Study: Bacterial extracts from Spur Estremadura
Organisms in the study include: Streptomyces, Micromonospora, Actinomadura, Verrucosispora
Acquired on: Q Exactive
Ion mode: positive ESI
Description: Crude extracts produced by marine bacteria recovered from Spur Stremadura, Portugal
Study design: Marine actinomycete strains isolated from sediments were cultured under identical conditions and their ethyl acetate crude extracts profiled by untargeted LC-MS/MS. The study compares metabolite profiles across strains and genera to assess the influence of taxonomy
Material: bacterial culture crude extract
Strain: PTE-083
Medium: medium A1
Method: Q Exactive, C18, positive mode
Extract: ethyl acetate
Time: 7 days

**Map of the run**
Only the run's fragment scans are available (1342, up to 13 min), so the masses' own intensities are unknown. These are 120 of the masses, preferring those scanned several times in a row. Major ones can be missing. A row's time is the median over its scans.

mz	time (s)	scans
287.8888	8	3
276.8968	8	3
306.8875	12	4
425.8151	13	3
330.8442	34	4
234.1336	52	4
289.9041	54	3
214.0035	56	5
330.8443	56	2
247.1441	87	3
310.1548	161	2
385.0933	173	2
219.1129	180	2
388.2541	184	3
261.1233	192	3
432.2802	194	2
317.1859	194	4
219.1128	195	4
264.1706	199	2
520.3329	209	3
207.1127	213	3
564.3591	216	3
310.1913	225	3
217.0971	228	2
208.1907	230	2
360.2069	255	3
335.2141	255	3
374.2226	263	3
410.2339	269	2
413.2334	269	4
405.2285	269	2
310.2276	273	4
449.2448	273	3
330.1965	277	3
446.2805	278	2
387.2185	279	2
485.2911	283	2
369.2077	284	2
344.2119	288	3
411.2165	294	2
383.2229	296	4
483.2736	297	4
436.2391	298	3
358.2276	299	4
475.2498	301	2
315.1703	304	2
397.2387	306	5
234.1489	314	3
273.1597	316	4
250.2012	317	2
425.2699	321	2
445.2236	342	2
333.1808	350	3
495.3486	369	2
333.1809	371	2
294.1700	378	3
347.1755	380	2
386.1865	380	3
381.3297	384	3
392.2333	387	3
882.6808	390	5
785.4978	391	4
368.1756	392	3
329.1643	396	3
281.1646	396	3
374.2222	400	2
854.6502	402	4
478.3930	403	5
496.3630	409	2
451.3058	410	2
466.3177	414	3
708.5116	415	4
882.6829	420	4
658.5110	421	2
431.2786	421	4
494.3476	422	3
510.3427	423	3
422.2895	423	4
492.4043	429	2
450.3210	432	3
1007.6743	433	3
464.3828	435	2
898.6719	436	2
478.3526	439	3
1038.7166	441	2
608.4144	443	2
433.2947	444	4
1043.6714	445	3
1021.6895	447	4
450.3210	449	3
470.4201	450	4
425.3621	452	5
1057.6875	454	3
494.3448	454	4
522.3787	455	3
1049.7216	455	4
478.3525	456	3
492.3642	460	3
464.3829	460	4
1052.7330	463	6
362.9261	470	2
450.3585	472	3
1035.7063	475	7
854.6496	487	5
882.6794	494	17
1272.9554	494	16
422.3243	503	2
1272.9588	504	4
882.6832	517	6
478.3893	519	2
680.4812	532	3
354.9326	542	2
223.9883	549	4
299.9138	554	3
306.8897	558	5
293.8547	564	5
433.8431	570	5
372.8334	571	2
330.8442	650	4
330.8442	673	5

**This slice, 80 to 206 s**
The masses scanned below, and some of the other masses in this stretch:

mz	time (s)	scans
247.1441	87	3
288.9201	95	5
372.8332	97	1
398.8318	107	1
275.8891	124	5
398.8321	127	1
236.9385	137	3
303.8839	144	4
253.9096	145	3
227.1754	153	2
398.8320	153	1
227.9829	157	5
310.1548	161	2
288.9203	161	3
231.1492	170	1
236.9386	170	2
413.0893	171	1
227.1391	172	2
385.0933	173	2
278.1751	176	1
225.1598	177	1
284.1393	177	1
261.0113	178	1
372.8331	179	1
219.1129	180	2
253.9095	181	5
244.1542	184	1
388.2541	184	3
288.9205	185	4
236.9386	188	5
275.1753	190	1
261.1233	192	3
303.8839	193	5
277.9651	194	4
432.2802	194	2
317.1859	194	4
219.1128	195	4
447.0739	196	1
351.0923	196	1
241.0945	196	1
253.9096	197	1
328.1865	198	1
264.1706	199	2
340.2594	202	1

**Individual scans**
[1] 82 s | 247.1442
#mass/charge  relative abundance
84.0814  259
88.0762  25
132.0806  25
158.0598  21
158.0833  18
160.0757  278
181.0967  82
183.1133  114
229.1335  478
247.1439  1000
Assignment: The ion is C14H19N2O2+. Confidence 0.92.
Peak formulas, by exact mass: m/z 247.1439 precursor | m/z 229.1335 C14H17N2O+ (loss of H2O) | m/z 183.1133 C9H15N2O2+ (loss of C5H4) | m/z 181.0967 C9H13N2O2+ (loss of C5H6) | m/z 160.0757 C10H10NO+ (loss of C4H9NO) | m/z 158.0598 C10H8NO+ (loss of C4H11NO) | m/z 132.0806 C9H10N+ (loss of C5H9NO2) | m/z 88.0762 C4H10NO+ (loss of C10H9NO) | m/z 84.0814 C5H10N+ (loss of C9H9NO2)

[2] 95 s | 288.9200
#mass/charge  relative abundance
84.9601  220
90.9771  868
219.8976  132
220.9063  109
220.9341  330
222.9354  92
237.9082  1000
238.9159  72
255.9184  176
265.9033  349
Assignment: Reads as inorganic or metal-containing ion. Confidence 0.80.

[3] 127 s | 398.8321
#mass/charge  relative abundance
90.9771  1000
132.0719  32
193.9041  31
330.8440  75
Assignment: Reads as inorganic or metal-containing ion. Confidence 0.65.

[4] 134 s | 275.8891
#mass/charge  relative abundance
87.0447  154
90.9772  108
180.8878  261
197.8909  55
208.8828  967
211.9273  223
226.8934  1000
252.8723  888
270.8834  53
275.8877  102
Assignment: Reads as inorganic or metal-containing ion. Confidence 0.80.

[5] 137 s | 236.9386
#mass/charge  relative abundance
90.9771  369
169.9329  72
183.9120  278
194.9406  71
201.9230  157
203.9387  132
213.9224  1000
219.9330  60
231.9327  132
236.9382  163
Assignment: Reads as inorganic or metal-containing ion. Confidence 0.80.

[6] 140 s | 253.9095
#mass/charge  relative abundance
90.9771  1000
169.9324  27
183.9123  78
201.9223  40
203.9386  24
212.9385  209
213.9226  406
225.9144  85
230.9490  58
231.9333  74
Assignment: Reads as inorganic or metal-containing ion. Confidence 0.80.

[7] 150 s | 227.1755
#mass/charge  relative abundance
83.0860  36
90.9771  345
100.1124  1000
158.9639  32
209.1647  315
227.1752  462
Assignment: [M+H]+ of C12H22N2O2; best candidate, uncertain: 1,8-diazacyclotetradecane-2,7-dione, O=C1CCCCC(=O)NCCCCCCN1. Confidence 0.65.
Chance of each structure for C12H22N2O2 [M+H]+: 1,8-diazacyclotetradecane-2,7-dione, O=C1CCCCC(=O)NCCCCCCN1 65% | something else 35%
Peak formulas, by exact mass: m/z 227.1752 precursor | m/z 209.1647 C12H21N2O+ (loss of H2O) | m/z 100.1124 C6H14N+ (loss of C6H9NO2)

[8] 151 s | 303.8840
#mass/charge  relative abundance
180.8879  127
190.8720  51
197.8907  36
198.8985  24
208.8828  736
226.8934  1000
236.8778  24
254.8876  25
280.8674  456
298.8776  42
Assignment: Reads as inorganic or metal-containing ion. Confidence 0.80.

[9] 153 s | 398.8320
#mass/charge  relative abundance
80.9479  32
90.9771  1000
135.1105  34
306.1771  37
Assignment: Reads as inorganic or metal-containing ion. Confidence 0.65.

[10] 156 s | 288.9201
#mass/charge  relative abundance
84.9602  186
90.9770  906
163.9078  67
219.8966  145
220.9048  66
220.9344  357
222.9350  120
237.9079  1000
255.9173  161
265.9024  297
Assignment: Reads as inorganic or metal-containing ion. Confidence 0.80.

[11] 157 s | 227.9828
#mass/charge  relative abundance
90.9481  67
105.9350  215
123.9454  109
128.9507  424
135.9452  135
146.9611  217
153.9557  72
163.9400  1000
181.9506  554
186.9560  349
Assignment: Reads as inorganic or metal-containing ion. Confidence 0.80.

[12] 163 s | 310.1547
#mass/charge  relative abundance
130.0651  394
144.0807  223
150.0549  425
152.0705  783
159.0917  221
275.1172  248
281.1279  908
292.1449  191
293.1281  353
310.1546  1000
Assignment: [M+H]+ of C18H19N3O2; a weak lead is Cc1ncc(CO)c(C2NCCc3c2[nH]c2ccccc32)c1O or something close to it. Confidence 0.51.
Chance of each structure for C18H19N3O2 [M+H]+: Cc1ncc(CO)c(C2NCCc3c2[nH]c2ccccc32)c1O 39% | Cc1ncc(CO)c(C=NCCc2c[nH]c3ccccc23)c1O 6% | something else 55%
Peak formulas, by exact mass: m/z 310.1546 precursor | m/z 293.1281 C18H17N2O2+ (loss of NH3) | m/z 292.1449 C18H18N3O+ (loss of H2O) | m/z 281.1279 C17H17N2O2+ (loss of CH3N) | m/z 275.1172 C18H15N2O+ (loss of H2O + NH3) | m/z 159.0917 C10H11N2+ (loss of C8H9NO2) | m/z 152.0705 C8H10NO2+ (loss of C10H10N2) | m/z 150.0549 C8H8NO2+ (loss of C10H12N2) | m/z 144.0807 C10H10N+ (loss of C8H10N2O2) | m/z 130.0651 C9H8N+ (loss of C9H12N2O2)

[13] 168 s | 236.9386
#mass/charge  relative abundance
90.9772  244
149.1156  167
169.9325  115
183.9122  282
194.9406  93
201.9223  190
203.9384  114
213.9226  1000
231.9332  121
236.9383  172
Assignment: Reads as inorganic or metal-containing ion. Confidence 0.80.

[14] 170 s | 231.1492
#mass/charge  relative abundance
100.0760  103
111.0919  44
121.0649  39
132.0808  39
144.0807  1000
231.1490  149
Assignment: Ion C14H19N2O+, likely [M+H]+ of C14H18N2O; structure open. Confidence 0.80. Likely class: Indoles and derivatives.
Peak formulas, by exact mass: m/z 231.1490 precursor | m/z 144.0807 C10H10N+ (loss of C4H9NO) | m/z 111.0919 C6H11N2+ (loss of C8H8O) | m/z 100.0760 C5H10NO+ (loss of C9H9N)

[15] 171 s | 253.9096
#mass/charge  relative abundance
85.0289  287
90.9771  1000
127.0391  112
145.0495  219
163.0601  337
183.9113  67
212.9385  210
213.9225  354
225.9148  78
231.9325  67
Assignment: Reads as inorganic or metal-containing ion. Confidence 0.80.

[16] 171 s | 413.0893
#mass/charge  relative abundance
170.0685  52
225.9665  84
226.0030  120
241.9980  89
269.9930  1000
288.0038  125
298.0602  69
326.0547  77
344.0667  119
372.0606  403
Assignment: Likely iron adduct ion: FeC17H25O8+. Confidence 0.71.

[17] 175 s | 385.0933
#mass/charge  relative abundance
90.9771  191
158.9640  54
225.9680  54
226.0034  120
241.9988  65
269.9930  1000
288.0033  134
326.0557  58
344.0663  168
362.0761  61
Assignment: Likely iron adduct ion: FeC16H25O7+. Confidence 0.58.

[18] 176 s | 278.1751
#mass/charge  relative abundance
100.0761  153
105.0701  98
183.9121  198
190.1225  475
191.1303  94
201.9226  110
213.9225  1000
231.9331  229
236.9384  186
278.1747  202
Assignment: By mass alone: 105.0701 C8H9+, 100.0761 C5H10NO+.

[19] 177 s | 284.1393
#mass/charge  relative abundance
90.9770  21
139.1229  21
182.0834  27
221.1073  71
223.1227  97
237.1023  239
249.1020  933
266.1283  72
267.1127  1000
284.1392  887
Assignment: Ion C16H18N3O2+, likely [M+H]+ of C16H17N3O2; structure open. Confidence 0.94.
Peak formulas, by exact mass: m/z 284.1392 precursor | m/z 267.1127 C16H15N2O2+ (loss of NH3) | m/z 266.1283 C16H16N3O+ (loss of H2O) | m/z 249.1020 C16H13N2O+ (loss of H2O + NH3) | m/z 237.1023 C15H13N2O+ (loss of CH5NO) | m/z 223.1227 C15H15N2+ (loss of CH3NO2) | m/z 221.1073 C15H13N2+ (loss of CH5NO2)

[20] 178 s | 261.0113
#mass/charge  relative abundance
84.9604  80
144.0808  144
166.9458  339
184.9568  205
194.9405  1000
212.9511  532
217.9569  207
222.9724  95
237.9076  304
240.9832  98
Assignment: Reads as inorganic or metal-containing ion. Confidence 0.80.

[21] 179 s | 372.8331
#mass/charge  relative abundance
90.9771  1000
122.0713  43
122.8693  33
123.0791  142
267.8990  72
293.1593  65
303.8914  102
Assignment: Reads as inorganic or metal-containing ion. A better scan would help confirm this. Confidence 0.78.

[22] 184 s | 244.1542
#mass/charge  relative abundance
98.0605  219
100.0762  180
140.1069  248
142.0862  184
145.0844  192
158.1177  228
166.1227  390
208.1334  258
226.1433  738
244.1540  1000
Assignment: The ion is C12H22NO4+. Confidence 0.97.
Peak formulas, by exact mass: m/z 244.1540 precursor | m/z 226.1433 C12H20NO3+ (loss of H2O) | m/z 208.1334 C12H18NO2+ (loss of 2 H2O) | m/z 166.1227 C10H16NO+ (loss of C2H6O3) | m/z 158.1177 C8H16NO2+ (loss of C4H6O2) | m/z 142.0862 C7H12NO2+ (loss of C5H10O2) | m/z 140.1069 C8H14NO+ (loss of C4H8O3) | m/z 100.0762 C5H10NO+ (loss of C7H12O3) | m/z 98.0605 C5H8NO+ (loss of C7H14O3)

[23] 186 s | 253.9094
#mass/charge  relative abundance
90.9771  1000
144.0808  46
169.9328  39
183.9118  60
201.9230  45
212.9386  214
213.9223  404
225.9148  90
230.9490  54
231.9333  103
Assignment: Reads as inorganic or metal-containing ion. Confidence 0.80.

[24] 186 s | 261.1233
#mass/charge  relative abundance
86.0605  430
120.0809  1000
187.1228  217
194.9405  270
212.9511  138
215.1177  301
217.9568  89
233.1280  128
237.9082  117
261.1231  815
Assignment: Ion C14H17N2O3+, likely [M+H]+ of C14H16N2O3; structure open. Confidence 0.92. Likely class: Carboxylic acids and derivatives. A better scan would help confirm this.
Chance of each structure for C14H16N2O3 [M+H]+: cyclo(-L-Phe-D-6-Hyp), O=C1C(Cc2ccccc2)N=C(O)C2(O)CCCN12 23% | cyclo(Phe-4-Hyp), O=C1C(Cc2ccccc2)N=C(O)C2CC(O)CN12 20% | 3S-hydroxylcyclo(S-Pro-S-Phe), O=C1NC(Cc2ccccc2)C(=O)N2C(O)CCC12 3% | something else 54%
Peak formulas, by exact mass: m/z 261.1231 precursor | m/z 233.1280 C13H17N2O2+ (loss of CO) | m/z 215.1177 C13H15N2O+ (loss of CH2O2) | m/z 187.1228 C12H15N2+ (loss of C2H2O3) | m/z 120.0809 C8H10N+ (loss of C6H7NO3) | m/z 86.0605 C4H8NO+ (loss of C10H9NO2)

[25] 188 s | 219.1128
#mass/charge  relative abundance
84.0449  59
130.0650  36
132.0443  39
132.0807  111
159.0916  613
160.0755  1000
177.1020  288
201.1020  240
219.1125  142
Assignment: Ion C12H15N2O2+, likely [M+H]+ of C12H14N2O2; structure open. Confidence 1.00.
Chance of each structure for C12H14N2O2 [M+H]+: N-Acetylserotonin, CC(=O)NCCc1c[nH]c2ccc(O)cc12 11% | 3a-acetoxyl-1,2,3,3a,8,8a-hexahydropyrrolo-[2,3-b]indol, CC(=O)OC12CCNC1Nc1ccccc12 3% | something else 86%
Peak formulas, by exact mass: m/z 219.1125 precursor | m/z 201.1020 C12H13N2O+ (loss of H2O) | m/z 177.1020 C10H13N2O+ (loss of C2H2O) | m/z 160.0755 C10H10NO+ (loss of C2H5NO) | m/z 159.0916 C10H11N2+ (loss of C2H4O2) | m/z 132.0807 C9H10N+ (loss of C3H5NO2) | m/z 84.0449 C4H6NO+ (loss of C8H9NO)

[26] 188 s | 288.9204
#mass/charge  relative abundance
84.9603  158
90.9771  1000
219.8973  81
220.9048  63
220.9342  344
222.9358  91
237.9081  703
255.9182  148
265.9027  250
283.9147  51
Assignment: Reads as inorganic or metal-containing ion. Confidence 0.80.

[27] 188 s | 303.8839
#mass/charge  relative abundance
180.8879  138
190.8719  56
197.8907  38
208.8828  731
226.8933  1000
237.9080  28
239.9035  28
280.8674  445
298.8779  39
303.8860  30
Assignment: Reads as inorganic or metal-containing ion. Confidence 0.80.

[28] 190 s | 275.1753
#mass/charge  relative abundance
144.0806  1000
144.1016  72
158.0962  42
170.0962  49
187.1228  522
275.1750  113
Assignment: Ion C16H23N2O2+, likely [M+H]+ of C16H22N2O2; structure open. Confidence 0.91. Likely class: Indoles and derivatives.
Chance of each structure for C16H22N2O2 [M+H]+: ethyl 3-[2-(1H-indol-3-yl)ethylamino]butanoate, CCOC(=O)CC(C)NCCc1c[nH]c2ccccc12 46% | something else 54%
Peak formulas, by exact mass: m/z 275.1750 precursor | m/z 187.1228 C12H15N2+ (loss of C4H8O2) | m/z 170.0962 C12H12N+ (loss of C4H11NO2) | m/z 158.0962 C11H12N+ (loss of C5H11NO2) | m/z 144.1016 C7H14NO2+ (loss of C9H9N) | m/z 144.0806 C10H10N+ (loss of C6H13NO2)

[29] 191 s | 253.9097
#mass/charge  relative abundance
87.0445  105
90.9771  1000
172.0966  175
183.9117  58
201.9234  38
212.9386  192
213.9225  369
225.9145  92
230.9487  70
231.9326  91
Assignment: Reads as inorganic or metal-containing ion. Confidence 0.80.

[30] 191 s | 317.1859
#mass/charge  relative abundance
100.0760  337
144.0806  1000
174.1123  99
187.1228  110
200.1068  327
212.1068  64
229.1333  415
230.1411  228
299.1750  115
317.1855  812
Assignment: The ion is C18H25N2O3+. Confidence 0.93. Likely class: Indoles and derivatives.
Peak formulas, by exact mass: m/z 317.1855 precursor | m/z 299.1750 C18H23N2O2+ (loss of H2O) | m/z 230.1411 C14H18N2O+• | m/z 229.1333 C14H17N2O+ (loss of C4H8O2) | m/z 212.1068 C14H14NO+ (loss of C4H11NO2) | m/z 200.1068 C13H14NO+ (loss of C5H11NO2) | m/z 187.1228 C12H15N2+ (loss of C6H10O3) | m/z 174.1123 C8H16NO3+ (loss of C10H9N) | m/z 144.0806 C10H10N+ (loss of C8H15NO3) | m/z 100.0760 C5H10NO+

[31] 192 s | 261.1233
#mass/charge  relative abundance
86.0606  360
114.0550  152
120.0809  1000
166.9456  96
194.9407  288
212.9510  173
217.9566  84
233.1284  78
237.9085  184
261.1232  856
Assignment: Ion C14H17N2O3+, likely [M+H]+ of C14H16N2O3; structure open. A better scan would help confirm this. Confidence 0.87.
Chance of each structure for C14H16N2O3 [M+H]+: cyclo(-L-Phe-D-6-Hyp), O=C1C(Cc2ccccc2)N=C(O)C2(O)CCCN12 11% | O=C(O)C1CC(O)CN1Cc1c[nH]c2ccccc12 5% | cyclo(tyrosyl-prolyl), O=C1NC(Cc2ccc(O)cc2)C(=O)N2CCCC12 4% | cyclo(Phe-4-Hyp), O=C1C(Cc2ccccc2)N=C(O)C2CC(O)CN12 4% | something else 76%
Peak formulas, by exact mass: m/z 261.1232 precursor | m/z 233.1284 C13H17N2O2+ (loss of CO) | m/z 120.0809 C8H10N+ (loss of C6H7NO3) | m/z 114.0550 C5H8NO2+ (loss of C9H9NO) | m/z 86.0606 C4H8NO+ (loss of C10H9NO2)

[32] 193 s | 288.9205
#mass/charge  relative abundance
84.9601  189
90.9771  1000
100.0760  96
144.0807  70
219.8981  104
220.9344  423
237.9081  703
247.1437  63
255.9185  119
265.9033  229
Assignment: Reads as inorganic or metal-containing ion. Confidence 0.80.

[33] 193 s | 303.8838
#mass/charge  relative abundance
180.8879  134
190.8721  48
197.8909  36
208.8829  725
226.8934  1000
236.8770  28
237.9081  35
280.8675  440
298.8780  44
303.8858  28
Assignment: Reads as inorganic or metal-containing ion. Confidence 0.80.

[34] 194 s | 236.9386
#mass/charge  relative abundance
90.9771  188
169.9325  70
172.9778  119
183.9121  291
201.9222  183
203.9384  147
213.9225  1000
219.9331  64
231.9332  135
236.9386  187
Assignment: Reads as inorganic or metal-containing ion. Confidence 0.80.

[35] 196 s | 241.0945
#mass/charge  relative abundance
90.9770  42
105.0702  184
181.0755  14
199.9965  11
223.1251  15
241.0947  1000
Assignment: Appears at about the same time as scan 25, and together they fit one molecule, C12H14N2O2, as [M+H]+ there and [M+Na]+ here. The ion is then C12H14N2NaO2+.
Peak formulas, by exact mass: m/z 241.0947 precursor | m/z 181.0755 C12H9N2+ | m/z 105.0702 C8H9+ (loss of C4H5N2NaO2)

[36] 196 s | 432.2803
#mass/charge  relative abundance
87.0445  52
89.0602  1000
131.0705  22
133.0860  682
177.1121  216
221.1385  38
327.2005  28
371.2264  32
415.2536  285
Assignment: Likely Nonaethylene glycol, OCCOCCOCCOCCOCCOCCOCCOCCOCCO (C18H38O10, [M+NH4]+). Confidence 0.88. Likely class: Organooxygen compounds.
Chance of each structure for C18H38O10 [M+NH4]+: Nonaethylene glycol, OCCOCCOCCOCCOCCOCCOCCOCCOCCO 88% | something else 12%
Peak formulas, by exact mass: m/z 415.2536 C18H39O10+ (loss of NH3) | m/z 177.1121 C8H17O4+ (*CCOCCOCCOCCO) | m/z 133.0860 C6H13O3+ (*CCOCCOCCO) | m/z 89.0602 C4H9O2+ (*CCOCCO) | m/z 87.0445 C4H7O2+

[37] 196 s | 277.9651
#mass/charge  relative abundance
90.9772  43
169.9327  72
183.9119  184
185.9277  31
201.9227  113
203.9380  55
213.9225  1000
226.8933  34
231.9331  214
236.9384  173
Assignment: Reads as inorganic or metal-containing ion. Confidence 0.80.

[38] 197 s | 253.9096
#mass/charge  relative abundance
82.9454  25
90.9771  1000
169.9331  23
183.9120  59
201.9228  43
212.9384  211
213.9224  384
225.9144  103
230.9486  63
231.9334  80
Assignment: Reads as inorganic or metal-containing ion. Confidence 0.80.

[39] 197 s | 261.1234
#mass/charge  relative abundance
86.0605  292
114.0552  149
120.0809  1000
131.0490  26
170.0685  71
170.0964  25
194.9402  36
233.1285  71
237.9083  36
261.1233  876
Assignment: [M+H]+ of C14H16N2O3. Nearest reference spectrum cyclo(Phe-4-Hyp), O=C1NC(Cc2ccccc2)C(=O)N2CC(O)CC12; the fit is partial, so an isomer is as likely. Could also be cyclo(-L-Phe-D-6-Hyp) (O=C1C(Cc2ccccc2)NC(=O)C2(O)CCCN12).
Peak formulas, by exact mass: m/z 261.1233 precursor | m/z 233.1285 C13H17N2O2+ (loss of CO) | m/z 131.0490 C9H7O+ (loss of C5H10N2O2) | m/z 120.0809 C8H10N+ (loss of C6H7NO3) | m/z 114.0552 C5H8NO2+ (loss of C9H9NO)

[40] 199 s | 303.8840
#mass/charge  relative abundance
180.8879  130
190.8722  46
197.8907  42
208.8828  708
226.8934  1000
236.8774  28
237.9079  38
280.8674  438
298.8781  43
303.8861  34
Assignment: Reads as inorganic or metal-containing ion. Confidence 0.80.

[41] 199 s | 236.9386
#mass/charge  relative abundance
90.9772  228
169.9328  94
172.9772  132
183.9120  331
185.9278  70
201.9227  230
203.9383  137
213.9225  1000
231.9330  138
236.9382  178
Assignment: Reads as inorganic or metal-containing ion. Confidence 0.80.

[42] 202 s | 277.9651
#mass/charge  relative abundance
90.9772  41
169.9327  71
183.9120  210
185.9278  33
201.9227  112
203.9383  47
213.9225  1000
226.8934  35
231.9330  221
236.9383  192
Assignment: Reads as inorganic or metal-containing ion. Confidence 0.80.

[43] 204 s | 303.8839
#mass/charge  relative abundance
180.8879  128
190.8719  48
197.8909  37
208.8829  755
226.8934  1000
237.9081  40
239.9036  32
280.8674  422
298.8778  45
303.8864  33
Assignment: Reads as inorganic or metal-containing ion. Confidence 0.80.

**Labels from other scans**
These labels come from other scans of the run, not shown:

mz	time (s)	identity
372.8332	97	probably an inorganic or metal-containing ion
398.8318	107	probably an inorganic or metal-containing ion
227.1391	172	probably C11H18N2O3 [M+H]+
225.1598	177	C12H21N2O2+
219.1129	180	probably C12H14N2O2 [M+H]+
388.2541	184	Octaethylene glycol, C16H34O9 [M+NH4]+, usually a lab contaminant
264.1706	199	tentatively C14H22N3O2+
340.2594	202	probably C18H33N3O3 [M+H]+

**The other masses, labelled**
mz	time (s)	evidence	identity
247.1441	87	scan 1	C14H19N2O2+
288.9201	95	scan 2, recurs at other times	probably an inorganic or metal-containing ion (perhaps background, or a peak's tail)
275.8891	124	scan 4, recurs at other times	probably an inorganic or metal-containing ion (perhaps background, or a peak's tail)
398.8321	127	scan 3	probably an inorganic or metal-containing ion
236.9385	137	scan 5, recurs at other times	probably an inorganic or metal-containing ion (perhaps background, or a peak's tail)
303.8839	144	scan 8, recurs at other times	probably an inorganic or metal-containing ion (perhaps background, or a peak's tail)
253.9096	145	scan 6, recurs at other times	probably an inorganic or metal-containing ion (perhaps background, or a peak's tail)
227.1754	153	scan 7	tentatively 1,8-diazacyclotetradecane-2,7-dione, C12H22N2O2 [M+H]+, usually a lab contaminant
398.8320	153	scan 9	probably an inorganic or metal-containing ion
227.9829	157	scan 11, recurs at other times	probably an inorganic or metal-containing ion (perhaps background, or a peak's tail)
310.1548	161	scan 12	tentatively Cc1ncc(CO)c(C2NCCc3c2[nH]c2ccccc32)c1O or an isomer, C18H19N3O2 [M+H]+
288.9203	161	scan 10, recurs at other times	probably an inorganic or metal-containing ion (perhaps background, or a peak's tail)
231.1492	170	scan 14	probably C14H18N2O [M+H]+
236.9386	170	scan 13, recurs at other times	probably an inorganic or metal-containing ion (perhaps background, or a peak's tail)
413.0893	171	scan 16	probably an iron adduct ion
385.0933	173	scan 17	probably an iron adduct ion
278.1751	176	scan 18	no label
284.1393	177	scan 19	probably C16H17N3O2 [M+H]+
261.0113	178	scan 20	probably an inorganic or metal-containing ion
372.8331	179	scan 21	probably an inorganic or metal-containing ion
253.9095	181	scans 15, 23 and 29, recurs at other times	probably an inorganic or metal-containing ion (perhaps background, or a peak's tail)
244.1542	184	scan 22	C12H22NO4+
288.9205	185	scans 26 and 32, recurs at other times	probably an inorganic or metal-containing ion (perhaps background, or a peak's tail)
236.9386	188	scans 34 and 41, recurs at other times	probably an inorganic or metal-containing ion (perhaps background, or a peak's tail)
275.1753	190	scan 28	probably C16H22N2O2 [M+H]+
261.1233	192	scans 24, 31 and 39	tentatively cyclo(Phe-4-Hyp) or an isomer, C14H16N2O3 [M+H]+
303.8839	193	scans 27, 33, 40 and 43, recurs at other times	probably an inorganic or metal-containing ion (perhaps background, or a peak's tail)
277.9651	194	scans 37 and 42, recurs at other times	probably an inorganic or metal-containing ion (perhaps background, or a peak's tail)
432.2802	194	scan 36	likely Nonaethylene glycol, C18H38O10 [M+NH4]+, usually a lab contaminant
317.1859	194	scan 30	C18H25N2O3+
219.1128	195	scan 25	probably C12H14N2O2 [M+H]+
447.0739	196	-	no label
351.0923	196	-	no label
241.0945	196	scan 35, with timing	probably [M+Na]+ of the molecule that gives 219.1128 (C12H14N2O2)
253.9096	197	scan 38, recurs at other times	probably an inorganic or metal-containing ion (perhaps background, or a peak's tail)
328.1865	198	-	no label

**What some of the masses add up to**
- At 195 s, 2 masses probably come from one molecule, C12H14N2O2: 219.1128 [M+H]+ and 241.0945 [M+Na]+.